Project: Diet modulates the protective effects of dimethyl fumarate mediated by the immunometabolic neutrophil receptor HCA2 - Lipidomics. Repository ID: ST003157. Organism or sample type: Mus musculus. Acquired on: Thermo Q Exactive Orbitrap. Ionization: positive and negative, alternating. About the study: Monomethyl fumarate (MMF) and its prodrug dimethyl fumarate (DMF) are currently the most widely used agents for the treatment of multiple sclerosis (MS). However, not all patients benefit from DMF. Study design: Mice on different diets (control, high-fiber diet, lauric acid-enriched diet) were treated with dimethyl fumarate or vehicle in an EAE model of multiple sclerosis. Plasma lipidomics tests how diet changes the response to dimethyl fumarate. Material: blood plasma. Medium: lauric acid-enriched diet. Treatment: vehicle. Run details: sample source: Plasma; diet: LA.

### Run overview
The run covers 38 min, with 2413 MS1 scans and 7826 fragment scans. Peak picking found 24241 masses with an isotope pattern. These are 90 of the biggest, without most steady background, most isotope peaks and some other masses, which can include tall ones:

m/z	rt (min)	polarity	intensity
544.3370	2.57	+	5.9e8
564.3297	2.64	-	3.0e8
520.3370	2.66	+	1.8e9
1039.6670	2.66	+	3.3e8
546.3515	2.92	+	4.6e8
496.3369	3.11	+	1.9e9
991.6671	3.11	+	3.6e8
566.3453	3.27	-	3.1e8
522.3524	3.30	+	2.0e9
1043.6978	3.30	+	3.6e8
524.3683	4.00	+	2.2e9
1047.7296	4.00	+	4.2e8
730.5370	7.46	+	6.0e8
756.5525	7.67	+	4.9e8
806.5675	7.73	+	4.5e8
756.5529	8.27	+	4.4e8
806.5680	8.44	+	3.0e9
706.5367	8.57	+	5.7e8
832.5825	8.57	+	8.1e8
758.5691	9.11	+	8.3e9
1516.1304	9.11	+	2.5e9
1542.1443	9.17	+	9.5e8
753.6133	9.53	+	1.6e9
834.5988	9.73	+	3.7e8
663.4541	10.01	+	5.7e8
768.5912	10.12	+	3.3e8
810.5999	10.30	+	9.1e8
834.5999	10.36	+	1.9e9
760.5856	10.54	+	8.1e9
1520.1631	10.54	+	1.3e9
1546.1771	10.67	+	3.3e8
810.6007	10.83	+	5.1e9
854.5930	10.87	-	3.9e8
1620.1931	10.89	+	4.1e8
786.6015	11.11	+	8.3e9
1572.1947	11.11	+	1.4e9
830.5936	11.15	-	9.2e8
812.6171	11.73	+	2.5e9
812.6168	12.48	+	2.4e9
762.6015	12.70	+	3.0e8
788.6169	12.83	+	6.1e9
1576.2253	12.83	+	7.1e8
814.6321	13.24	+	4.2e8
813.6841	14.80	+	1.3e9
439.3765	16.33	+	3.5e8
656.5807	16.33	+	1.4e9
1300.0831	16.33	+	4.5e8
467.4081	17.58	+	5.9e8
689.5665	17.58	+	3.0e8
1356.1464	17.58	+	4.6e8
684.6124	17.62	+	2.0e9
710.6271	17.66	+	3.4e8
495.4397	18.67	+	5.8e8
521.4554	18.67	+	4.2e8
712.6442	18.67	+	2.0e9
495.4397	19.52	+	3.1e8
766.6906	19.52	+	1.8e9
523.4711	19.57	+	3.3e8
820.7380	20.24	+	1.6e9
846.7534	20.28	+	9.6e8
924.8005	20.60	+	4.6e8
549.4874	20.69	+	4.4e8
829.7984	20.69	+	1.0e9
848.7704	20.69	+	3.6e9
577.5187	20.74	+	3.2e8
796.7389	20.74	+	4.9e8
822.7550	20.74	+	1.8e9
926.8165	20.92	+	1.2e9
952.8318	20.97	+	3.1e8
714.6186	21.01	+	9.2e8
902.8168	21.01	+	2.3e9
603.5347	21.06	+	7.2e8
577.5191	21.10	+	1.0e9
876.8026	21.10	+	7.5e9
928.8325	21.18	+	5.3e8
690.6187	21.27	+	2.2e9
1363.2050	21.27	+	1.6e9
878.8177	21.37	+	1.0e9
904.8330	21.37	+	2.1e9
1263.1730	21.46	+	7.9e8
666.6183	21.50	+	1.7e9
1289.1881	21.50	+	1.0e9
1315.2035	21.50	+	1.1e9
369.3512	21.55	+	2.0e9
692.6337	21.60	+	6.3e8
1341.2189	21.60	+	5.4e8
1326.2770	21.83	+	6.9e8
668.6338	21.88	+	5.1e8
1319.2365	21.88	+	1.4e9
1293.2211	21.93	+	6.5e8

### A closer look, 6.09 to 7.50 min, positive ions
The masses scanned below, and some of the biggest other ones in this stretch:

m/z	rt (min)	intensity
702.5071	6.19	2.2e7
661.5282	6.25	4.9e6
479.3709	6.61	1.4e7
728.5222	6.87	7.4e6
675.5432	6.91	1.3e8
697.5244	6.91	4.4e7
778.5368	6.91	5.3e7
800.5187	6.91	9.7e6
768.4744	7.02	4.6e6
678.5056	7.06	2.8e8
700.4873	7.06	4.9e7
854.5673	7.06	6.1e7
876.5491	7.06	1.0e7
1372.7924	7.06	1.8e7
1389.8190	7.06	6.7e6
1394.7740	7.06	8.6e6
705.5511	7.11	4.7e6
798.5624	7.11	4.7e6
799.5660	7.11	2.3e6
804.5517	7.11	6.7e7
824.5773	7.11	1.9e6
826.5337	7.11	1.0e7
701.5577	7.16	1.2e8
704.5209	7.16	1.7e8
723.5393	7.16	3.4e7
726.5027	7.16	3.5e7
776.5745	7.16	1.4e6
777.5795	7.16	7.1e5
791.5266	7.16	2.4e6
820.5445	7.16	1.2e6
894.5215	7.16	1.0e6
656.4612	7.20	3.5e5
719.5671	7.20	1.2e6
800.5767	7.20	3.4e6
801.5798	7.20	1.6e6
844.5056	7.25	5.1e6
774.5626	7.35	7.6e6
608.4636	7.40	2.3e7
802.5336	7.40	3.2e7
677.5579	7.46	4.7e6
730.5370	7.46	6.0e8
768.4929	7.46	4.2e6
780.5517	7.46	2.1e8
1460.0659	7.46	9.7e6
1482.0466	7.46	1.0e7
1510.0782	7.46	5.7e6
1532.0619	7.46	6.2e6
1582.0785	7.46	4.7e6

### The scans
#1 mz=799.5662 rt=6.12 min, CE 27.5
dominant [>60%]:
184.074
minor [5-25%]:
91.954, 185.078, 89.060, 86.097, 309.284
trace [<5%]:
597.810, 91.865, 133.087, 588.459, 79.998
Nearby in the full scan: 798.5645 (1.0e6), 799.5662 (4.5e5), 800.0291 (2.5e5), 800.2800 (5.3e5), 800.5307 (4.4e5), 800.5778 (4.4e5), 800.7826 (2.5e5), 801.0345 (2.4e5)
Probably PC 36:4;O, C44H80NO9P, as [M+H]+. What was isolated is the M+1 isotope of that ion.

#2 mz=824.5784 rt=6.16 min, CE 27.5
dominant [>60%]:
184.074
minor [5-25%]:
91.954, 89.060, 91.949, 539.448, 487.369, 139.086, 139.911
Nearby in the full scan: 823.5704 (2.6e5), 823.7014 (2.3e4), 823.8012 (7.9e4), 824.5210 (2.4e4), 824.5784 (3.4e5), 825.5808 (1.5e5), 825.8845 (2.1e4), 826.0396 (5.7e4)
Probably PC 38:5;O, C46H82NO9P, as [M+H]+. A better scan would help confirm this.
Assigned peaks:
- 184.074 C5H15NO4P+

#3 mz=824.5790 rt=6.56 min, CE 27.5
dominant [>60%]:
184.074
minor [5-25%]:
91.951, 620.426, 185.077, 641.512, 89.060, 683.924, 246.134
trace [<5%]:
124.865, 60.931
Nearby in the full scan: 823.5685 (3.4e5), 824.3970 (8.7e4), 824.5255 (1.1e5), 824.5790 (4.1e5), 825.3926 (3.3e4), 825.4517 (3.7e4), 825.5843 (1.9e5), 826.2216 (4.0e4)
Probably PC 38:5;O, C46H82NO9P, as [M+H]+. A better scan would help confirm this.
Assigned peaks:
- 184.074 C5H15NO4P+
- 246.134 C11H20NO5+
- 620.426 C32H63NO8P+

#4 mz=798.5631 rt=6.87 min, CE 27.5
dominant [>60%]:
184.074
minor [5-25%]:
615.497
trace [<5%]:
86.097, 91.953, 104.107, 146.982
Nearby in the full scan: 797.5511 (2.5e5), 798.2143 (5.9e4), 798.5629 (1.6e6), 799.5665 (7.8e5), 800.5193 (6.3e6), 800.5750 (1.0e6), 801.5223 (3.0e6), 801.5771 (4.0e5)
Probably PC 36:4;O, C44H80NO9P, as [M+H]+.
Assigned peaks:
- 86.097 C5H12N+
- 184.074 C5H15NO4P+

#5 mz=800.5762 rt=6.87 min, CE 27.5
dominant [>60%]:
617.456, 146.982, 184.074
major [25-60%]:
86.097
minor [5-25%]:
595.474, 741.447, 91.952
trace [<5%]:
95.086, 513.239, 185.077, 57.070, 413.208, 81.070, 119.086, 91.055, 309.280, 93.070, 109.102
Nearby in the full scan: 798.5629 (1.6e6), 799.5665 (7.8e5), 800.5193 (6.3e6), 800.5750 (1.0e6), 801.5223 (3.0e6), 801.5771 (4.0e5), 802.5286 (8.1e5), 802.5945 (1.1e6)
C44H83NO9P+; most likely C44H82NO9P as [M+H]+. No structure assigned. Class: Glycerophospholipids. The spectrum may be mixed.
Assigned peaks:
- 86.097 C5H12N+
- 95.086 C7H11+
- 184.074 C5H15NO4P+
- 595.474 C32H68O7P+
- 617.456 C34H66O7P+ (C10H17NO2 lost)

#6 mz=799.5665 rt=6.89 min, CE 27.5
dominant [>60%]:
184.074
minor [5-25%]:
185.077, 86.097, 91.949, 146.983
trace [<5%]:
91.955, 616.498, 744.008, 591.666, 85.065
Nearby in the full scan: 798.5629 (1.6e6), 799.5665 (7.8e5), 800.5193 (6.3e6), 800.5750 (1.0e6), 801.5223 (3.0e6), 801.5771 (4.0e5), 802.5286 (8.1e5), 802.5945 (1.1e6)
Probably PC 36:4;O, C44H80NO9P, as [M+H]+. What was isolated is the M+1 isotope of that ion.

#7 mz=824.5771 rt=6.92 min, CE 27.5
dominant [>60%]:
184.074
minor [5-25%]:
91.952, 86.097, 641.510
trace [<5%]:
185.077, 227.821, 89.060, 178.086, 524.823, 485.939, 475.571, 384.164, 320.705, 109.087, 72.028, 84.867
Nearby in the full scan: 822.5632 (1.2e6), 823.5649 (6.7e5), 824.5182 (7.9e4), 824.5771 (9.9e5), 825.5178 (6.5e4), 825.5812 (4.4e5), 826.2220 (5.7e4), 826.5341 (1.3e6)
Probably PC 38:5;O, C46H82NO9P, as [M+H]+. A better scan would help confirm this.
Assigned peaks:
- 86.097 C5H12N+
- 184.074 C5H15NO4P+

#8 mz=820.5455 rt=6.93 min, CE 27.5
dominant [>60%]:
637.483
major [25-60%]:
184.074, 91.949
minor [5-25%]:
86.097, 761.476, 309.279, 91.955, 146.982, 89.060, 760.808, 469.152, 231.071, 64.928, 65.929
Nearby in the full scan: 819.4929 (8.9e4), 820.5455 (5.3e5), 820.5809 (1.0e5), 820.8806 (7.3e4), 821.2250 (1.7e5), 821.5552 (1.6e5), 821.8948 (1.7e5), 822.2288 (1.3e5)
Elutes with scan 4, and the two masses fit one molecule, C44H80NO9P, as [M+H]+ there and [M+Na]+ here. From this scan alone: Mass differences fit C3H9N to 761.476. Low-mass fragments fit 89.060 C4H9O2+, 86.097 C5H12N+.

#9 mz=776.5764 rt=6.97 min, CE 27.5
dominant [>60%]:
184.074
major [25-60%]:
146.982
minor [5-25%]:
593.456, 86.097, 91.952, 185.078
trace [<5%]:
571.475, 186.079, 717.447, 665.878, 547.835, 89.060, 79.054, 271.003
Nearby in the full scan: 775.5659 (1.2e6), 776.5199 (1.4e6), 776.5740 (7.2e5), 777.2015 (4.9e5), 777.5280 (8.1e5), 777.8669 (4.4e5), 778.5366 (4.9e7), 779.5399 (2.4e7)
Tentatively the lipid PC 34:1;O (C42H82NO9P, [M+H]+). The spectrum may be mixed.
Assigned peaks:
- 86.097 C5H12N+
- 184.074 C5H15NO4P+
- 593.456 C32H66O7P+ (C10H17NO2 lost)

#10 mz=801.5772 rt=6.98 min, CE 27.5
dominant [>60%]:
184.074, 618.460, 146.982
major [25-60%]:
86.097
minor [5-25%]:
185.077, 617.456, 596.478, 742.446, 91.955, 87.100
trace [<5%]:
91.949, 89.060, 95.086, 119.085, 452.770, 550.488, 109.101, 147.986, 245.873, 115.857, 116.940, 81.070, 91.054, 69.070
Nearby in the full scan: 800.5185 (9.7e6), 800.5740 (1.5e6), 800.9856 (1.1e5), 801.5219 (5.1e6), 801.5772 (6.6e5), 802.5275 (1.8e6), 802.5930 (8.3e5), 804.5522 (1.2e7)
Best ion formula, uncertain: C44H83NO9P+. What was isolated is the M+1 isotope of that ion. The spectrum may be mixed.

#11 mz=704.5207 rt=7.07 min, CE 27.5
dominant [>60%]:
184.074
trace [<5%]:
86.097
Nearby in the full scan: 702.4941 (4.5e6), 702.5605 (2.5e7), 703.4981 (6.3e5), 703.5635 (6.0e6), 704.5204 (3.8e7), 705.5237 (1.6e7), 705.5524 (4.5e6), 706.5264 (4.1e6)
[M+H]+ of PC 30:1, C38H74NO8P.
Assigned peaks:
- 184.074 C5H15NO4P+

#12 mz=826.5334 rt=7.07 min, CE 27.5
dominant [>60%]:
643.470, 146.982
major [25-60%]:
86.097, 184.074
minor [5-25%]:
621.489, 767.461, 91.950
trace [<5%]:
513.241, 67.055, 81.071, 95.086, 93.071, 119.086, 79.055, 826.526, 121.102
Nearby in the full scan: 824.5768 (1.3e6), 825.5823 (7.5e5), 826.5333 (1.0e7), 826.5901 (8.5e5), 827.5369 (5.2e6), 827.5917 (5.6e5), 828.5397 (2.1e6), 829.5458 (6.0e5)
C46H78NNaO8P+; most likely C46H78NO8P as [M+Na]+. No structure assigned. Class: Glycerophospholipids.
Assigned peaks:
- 67.055 C5H7+
- 81.071 C6H9+
- 86.097 C5H12N+
- 146.982 C2H5NaO4P+
- 513.241 C27H39NaO6P+
- 767.461 C43H69NaO8P+ (C3H9N lost)

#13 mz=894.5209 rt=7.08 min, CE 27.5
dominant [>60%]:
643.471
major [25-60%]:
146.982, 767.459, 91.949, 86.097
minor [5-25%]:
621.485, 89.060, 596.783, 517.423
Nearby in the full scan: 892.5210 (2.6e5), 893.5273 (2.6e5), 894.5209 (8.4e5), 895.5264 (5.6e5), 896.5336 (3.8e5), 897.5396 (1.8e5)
Low-mass fragments fit 89.060 C4H9O2+, 86.097 C5H12N+.

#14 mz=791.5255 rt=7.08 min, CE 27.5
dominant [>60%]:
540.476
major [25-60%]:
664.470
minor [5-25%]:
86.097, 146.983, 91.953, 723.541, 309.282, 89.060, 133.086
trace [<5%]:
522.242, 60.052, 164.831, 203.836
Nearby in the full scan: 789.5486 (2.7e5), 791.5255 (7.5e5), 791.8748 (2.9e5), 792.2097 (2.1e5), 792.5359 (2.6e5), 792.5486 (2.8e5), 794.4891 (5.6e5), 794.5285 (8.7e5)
Low-mass fragments fit 89.060 C4H9O2+, 86.097 C5H12N+.

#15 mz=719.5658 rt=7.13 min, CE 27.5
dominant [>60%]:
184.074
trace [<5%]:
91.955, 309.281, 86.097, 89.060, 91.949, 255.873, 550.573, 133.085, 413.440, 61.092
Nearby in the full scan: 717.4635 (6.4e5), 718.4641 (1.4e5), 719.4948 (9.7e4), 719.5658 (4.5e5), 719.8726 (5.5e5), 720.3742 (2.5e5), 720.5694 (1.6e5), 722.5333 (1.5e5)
C39H80N2O7P+; most likely C39H79N2O7P as [M+H]+. No structure assigned. The spectrum may be mixed.
Assigned peaks:
- 184.074 C5H15NO4P+

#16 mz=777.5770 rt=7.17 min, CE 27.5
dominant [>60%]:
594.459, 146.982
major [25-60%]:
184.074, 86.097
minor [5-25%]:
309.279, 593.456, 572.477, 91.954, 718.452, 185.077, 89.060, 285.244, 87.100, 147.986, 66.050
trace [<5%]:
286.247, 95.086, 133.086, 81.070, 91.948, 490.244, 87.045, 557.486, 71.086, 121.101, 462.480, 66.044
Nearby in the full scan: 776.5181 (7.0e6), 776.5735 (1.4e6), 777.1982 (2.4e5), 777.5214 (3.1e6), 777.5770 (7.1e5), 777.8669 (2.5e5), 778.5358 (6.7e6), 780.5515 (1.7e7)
Best ion formula, uncertain: C42H83NO9P+. What was isolated is the M+1 isotope of that ion. The spectrum may be mixed.

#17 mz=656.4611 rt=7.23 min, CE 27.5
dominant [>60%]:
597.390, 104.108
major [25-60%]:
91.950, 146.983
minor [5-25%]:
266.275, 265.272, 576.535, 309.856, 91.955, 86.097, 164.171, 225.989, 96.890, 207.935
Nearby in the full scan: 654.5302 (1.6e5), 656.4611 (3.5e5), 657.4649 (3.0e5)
Mass differences fit C3H9N to 597.390. Low-mass fragments fit 104.108 C5H14NO+, 86.097 C5H12N+.

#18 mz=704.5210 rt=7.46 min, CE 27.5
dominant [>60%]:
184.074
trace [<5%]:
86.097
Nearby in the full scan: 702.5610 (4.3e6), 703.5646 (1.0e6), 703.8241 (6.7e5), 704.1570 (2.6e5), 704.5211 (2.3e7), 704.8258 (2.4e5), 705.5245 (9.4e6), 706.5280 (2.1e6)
[M+H]+ of PC 30:1, C38H74NO8P.
Assigned peaks:
- 184.074 C5H15NO4P+

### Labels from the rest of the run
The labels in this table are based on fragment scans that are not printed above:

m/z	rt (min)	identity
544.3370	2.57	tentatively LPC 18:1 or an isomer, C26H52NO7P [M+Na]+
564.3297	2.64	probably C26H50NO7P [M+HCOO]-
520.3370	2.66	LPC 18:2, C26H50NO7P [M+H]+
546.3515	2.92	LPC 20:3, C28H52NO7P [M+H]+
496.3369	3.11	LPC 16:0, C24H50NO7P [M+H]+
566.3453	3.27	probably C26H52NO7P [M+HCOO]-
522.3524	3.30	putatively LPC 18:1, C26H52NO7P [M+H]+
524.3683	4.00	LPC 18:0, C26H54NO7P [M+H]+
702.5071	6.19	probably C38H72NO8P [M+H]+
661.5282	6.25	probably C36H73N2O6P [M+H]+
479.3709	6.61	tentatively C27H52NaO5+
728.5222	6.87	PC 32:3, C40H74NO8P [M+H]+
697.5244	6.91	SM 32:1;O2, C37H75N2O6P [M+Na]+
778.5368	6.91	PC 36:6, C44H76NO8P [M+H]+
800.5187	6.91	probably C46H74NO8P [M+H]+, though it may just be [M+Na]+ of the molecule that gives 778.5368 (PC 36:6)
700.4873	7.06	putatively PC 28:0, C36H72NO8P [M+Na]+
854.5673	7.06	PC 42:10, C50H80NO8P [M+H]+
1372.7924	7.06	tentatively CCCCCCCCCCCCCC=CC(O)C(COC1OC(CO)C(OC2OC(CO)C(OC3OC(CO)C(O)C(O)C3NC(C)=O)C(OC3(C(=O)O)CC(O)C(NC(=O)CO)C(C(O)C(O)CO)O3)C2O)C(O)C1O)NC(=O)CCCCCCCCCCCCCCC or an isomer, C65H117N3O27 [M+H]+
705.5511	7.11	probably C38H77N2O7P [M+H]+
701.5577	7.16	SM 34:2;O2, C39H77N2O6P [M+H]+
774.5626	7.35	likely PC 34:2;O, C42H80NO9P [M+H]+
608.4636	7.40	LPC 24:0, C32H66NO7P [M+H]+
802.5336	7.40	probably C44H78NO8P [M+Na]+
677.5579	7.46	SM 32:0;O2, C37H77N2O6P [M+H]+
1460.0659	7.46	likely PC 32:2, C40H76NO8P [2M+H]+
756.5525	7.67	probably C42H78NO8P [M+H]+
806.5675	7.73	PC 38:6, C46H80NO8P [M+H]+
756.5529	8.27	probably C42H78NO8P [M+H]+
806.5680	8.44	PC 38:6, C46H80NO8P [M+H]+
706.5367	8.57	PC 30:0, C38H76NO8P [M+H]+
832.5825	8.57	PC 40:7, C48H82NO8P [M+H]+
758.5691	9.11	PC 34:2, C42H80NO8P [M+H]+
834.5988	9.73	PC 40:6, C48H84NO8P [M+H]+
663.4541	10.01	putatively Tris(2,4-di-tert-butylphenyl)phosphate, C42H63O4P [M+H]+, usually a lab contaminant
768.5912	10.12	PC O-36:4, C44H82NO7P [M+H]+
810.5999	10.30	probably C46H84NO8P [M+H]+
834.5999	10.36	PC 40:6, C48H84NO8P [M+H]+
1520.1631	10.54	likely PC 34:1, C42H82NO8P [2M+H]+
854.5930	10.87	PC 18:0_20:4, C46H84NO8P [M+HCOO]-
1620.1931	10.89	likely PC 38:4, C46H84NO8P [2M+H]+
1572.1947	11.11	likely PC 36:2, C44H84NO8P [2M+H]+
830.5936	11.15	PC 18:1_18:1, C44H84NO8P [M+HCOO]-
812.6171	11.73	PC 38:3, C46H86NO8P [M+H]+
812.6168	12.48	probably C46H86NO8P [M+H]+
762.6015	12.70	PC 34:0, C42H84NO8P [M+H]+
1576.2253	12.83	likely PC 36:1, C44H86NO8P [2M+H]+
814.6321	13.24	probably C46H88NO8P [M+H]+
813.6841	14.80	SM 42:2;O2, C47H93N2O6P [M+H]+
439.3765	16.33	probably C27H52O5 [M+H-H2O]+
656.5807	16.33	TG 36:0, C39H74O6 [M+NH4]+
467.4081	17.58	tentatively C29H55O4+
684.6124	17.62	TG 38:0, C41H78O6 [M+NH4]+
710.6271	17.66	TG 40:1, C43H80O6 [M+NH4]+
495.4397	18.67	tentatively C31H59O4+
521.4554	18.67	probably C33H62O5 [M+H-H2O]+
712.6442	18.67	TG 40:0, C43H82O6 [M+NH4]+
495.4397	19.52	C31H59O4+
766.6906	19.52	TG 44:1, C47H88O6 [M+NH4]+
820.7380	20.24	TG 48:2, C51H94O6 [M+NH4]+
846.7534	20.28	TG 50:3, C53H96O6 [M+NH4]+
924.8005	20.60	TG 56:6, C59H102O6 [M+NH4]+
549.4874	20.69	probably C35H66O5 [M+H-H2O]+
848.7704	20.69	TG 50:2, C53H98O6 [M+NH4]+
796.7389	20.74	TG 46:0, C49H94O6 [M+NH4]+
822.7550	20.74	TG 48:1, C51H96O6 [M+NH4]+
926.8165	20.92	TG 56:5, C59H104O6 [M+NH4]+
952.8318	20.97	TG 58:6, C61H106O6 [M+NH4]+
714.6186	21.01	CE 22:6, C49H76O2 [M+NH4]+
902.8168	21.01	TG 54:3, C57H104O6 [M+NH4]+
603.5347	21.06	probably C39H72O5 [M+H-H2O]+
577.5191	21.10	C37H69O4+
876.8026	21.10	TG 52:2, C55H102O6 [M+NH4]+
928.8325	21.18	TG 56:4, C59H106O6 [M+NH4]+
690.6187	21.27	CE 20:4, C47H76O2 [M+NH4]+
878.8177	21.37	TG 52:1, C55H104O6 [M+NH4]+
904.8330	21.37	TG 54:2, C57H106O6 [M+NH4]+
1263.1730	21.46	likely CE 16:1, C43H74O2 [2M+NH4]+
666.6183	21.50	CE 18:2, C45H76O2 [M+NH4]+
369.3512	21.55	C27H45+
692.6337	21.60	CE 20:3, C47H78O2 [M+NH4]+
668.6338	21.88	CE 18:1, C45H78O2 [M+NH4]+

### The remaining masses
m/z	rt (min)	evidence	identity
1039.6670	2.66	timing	probably [2M+H]+ of the molecule that gives 520.3370 (LPC 18:2)
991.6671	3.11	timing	probably [2M+H]+ of the molecule that gives 496.3369 (LPC 16:0)
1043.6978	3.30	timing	probably [2M+H]+ of the molecule that gives 522.3524 (putatively LPC 18:1)
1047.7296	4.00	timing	probably [2M+H]+ of the molecule that gives 524.3683 (LPC 18:0)
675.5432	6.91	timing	probably [M+H]+ of the molecule that gives 697.5244 (SM 32:1;O2)
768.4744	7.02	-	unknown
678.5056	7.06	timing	probably [M+H]+ of the molecule that gives 700.4873 (putatively PC 28:0)
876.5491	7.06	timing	probably [M+Na]+ of the molecule that gives 854.5673 (PC 42:10)
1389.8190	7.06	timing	probably [M+NH4]+ of the molecule that gives 1372.7924 (C65H117N3O27)
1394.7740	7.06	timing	probably [M+Na]+ of the molecule that gives 1372.7924 (C65H117N3O27)
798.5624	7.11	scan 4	likely PC 36:4;O, C44H80NO9P [M+H]+
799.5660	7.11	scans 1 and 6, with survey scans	probably an isotope peak of 798.5624
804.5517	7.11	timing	probably [M+H]+ of the molecule that gives 826.5337 (C46H78NO8P)
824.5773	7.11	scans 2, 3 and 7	likely PC 38:5;O, C46H82NO9P [M+H]+
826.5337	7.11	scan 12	probably C46H78NO8P [M+Na]+
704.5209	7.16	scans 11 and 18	PC 30:1, C38H74NO8P [M+H]+
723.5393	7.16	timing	probably [M+Na]+ of the molecule that gives 701.5577 (SM 34:2;O2)
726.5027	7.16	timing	probably [M+Na]+ of the molecule that gives 704.5209 (PC 30:1)
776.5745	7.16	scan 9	tentatively PC 34:1;O, C42H82NO9P [M+H]+ (the spectrum may be mixed)
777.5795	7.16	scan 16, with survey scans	probably an isotope peak of 776.5745
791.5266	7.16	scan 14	unknown
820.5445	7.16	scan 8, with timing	probably [M+Na]+ of the molecule that gives 798.5624 (likely PC 36:4;O)
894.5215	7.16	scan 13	unknown
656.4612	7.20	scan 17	unknown
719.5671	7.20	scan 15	probably C39H79N2O7P [M+H]+ (the spectrum may be mixed)
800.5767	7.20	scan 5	probably C44H82NO9P [M+H]+ (the spectrum may be mixed)
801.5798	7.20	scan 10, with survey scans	probably an isotope peak of 800.5767
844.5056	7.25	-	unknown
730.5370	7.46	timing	probably [M+H]+ of the molecule that gives 1460.0659 (likely PC 32:2)
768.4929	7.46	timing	probably [M+K]+ of the molecule that gives 1460.0659 (likely PC 32:2)
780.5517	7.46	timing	probably [M+H]+ of the molecule that gives 802.5336 (C44H78NO8P)
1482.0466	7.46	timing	probably [2M+Na]+ of the molecule that gives 1460.0659 (likely PC 32:2)
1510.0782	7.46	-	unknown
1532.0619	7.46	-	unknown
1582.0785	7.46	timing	probably [2M+Na]+ of the molecule that gives 802.5336 (C44H78NO8P)
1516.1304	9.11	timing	probably [2M+H]+ of the molecule that gives 758.5691 (PC 34:2)
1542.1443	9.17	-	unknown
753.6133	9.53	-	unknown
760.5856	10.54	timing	probably [M+H]+ of the molecule that gives 1520.1631 (likely PC 34:1)
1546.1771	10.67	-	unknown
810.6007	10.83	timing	probably [M+H]+ of the molecule that gives 1620.1931 (likely PC 38:4)
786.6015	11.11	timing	probably [M+H]+ of the molecule that gives 1572.1947 (likely PC 36:2)
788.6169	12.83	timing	probably [M+H]+ of the molecule that gives 1576.2253 (likely PC 36:1)
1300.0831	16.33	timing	probably [2M+Na]+ of the molecule that gives 656.5807 (TG 36:0)
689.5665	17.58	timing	probably [M+Na]+ of the molecule that gives 684.6124 (TG 38:0)
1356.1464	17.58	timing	probably [2M+Na]+ of the molecule that gives 684.6124 (TG 38:0)
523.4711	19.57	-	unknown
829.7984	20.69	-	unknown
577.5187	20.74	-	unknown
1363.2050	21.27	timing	probably [2M+NH4]+ of the molecule that gives 690.6187 (CE 20:4)
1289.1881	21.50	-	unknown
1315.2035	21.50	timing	probably [2M+NH4]+ of the molecule that gives 666.6183 (CE 18:2)
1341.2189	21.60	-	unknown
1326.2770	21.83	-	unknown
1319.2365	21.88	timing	probably [2M+NH4]+ of the molecule that gives 668.6338 (CE 18:1)
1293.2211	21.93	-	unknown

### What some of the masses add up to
- At 2.66 min, 2 masses probably come from one molecule, LPC 18:2 (C26H50NO7P): 520.3370 [M+H]+ and 1039.6670 [2M+H]+.
- At 3.11 min, 2 masses probably come from one molecule, LPC 16:0 (C24H50NO7P): 496.3369 [M+H]+ and 991.6671 [2M+H]+.
- At 3.30 min, 2 masses probably come from one molecule, putatively LPC 18:1 (C26H52NO7P): 522.3524 [M+H]+ and 1043.6978 [2M+H]+.
- At 4.00 min, 2 masses probably come from one molecule, LPC 18:0 (C26H54NO7P): 524.3683 [M+H]+ and 1047.7296 [2M+H]+.
- At 6.91 min, 2 masses probably come from one molecule, SM 32:1;O2 (C37H75N2O6P): 697.5244 [M+Na]+ and 675.5432 [M+H]+.
- At 7.06 min, 2 masses probably come from one molecule, PC 42:10 (C50H80NO8P): 854.5673 [M+H]+ and 876.5491 [M+Na]+.
- At 7.06 min, 2 masses probably come from one molecule, putatively PC 28:0 (C36H72NO8P): 700.4873 [M+Na]+ and 678.5056 [M+H]+.
- At 7.06 min, 3 masses probably come from one molecule, tentatively CCCCCCCCCCCCCC=CC(O)C(COC1OC(CO)C(OC2OC(CO)C(OC3OC(CO)C(O)C(O)C3NC(C)=O)C(OC3(C(=O)O)CC(O)C(NC(=O)CO)C(C(O)C(O)CO)O3)C2O)C(O)C1O)NC(=O)CCCCCCCCCCCCCCC or an isomer (C65H117N3O27): 1372.7924 [M+H]+, 1394.7740 [M+Na]+ and 1389.8190 [M+NH4]+.
- At 7.11 min, 2 masses probably come from one molecule, likely PC 36:4;O (C44H80NO9P): 798.5624 [M+H]+ and 820.5445 [M+Na]+.
- At 7.11 min, 2 masses probably come from one molecule, C46H78NO8P: 826.5337 [M+Na]+ and 804.5517 [M+H]+.
- At 7.16 min, 2 masses probably come from one molecule, PC 30:1 (C38H74NO8P): 704.5209 [M+H]+ and 726.5027 [M+Na]+.
- At 7.16 min, 2 masses probably come from one molecule, SM 34:2;O2 (C39H77N2O6P): 701.5577 [M+H]+ and 723.5393 [M+Na]+.
- At 7.40 min, 3 masses probably come from one molecule, C44H78NO8P: 802.5336 [M+Na]+, 780.5517 [M+H]+ and 1582.0785 [2M+Na]+.
- At 7.46 min, 4 masses probably come from one molecule, likely PC 32:2 (C40H76NO8P): 1460.0659 [2M+H]+, 730.5370 [M+H]+, 768.4929 [M+K]+ and 1482.0466 [2M+Na]+.
- At 9.11 min, 2 masses probably come from one molecule, PC 34:2 (C42H80NO8P): 758.5691 [M+H]+ and 1516.1304 [2M+H]+.
- At 10.54 min, 2 masses probably come from one molecule, likely PC 34:1 (C42H82NO8P): 1520.1631 [2M+H]+ and 760.5856 [M+H]+.
- At 10.89 min, 2 masses probably come from one molecule, likely PC 38:4 (C46H84NO8P): 1620.1931 [2M+H]+ and 810.6007 [M+H]+.
- At 11.11 min, 2 masses probably come from one molecule, likely PC 36:2 (C44H84NO8P): 1572.1947 [2M+H]+ and 786.6015 [M+H]+.
- At 12.83 min, 2 masses probably come from one molecule, likely PC 36:1 (C44H86NO8P): 1576.2253 [2M+H]+ and 788.6169 [M+H]+.
- At 16.33 min, 2 masses probably come from one molecule, TG 36:0 (C39H74O6): 656.5807 [M+NH4]+ and 1300.0831 [2M+Na]+.
- At 17.62 min, 3 masses probably come from one molecule, TG 38:0 (C41H78O6): 684.6124 [M+NH4]+, 689.5665 [M+Na]+ and 1356.1464 [2M+Na]+.
- At 21.27 min, 2 masses probably come from one molecule, CE 20:4 (C47H76O2): 690.6187 [M+NH4]+ and 1363.2050 [2M+NH4]+.
- At 21.50 min, 2 masses probably come from one molecule, CE 18:2 (C45H76O2): 666.6183 [M+NH4]+ and 1315.2035 [2M+NH4]+.
- At 21.88 min, 2 masses probably come from one molecule, CE 18:1 (C45H78O2): 668.6338 [M+NH4]+ and 1319.2365 [2M+NH4]+.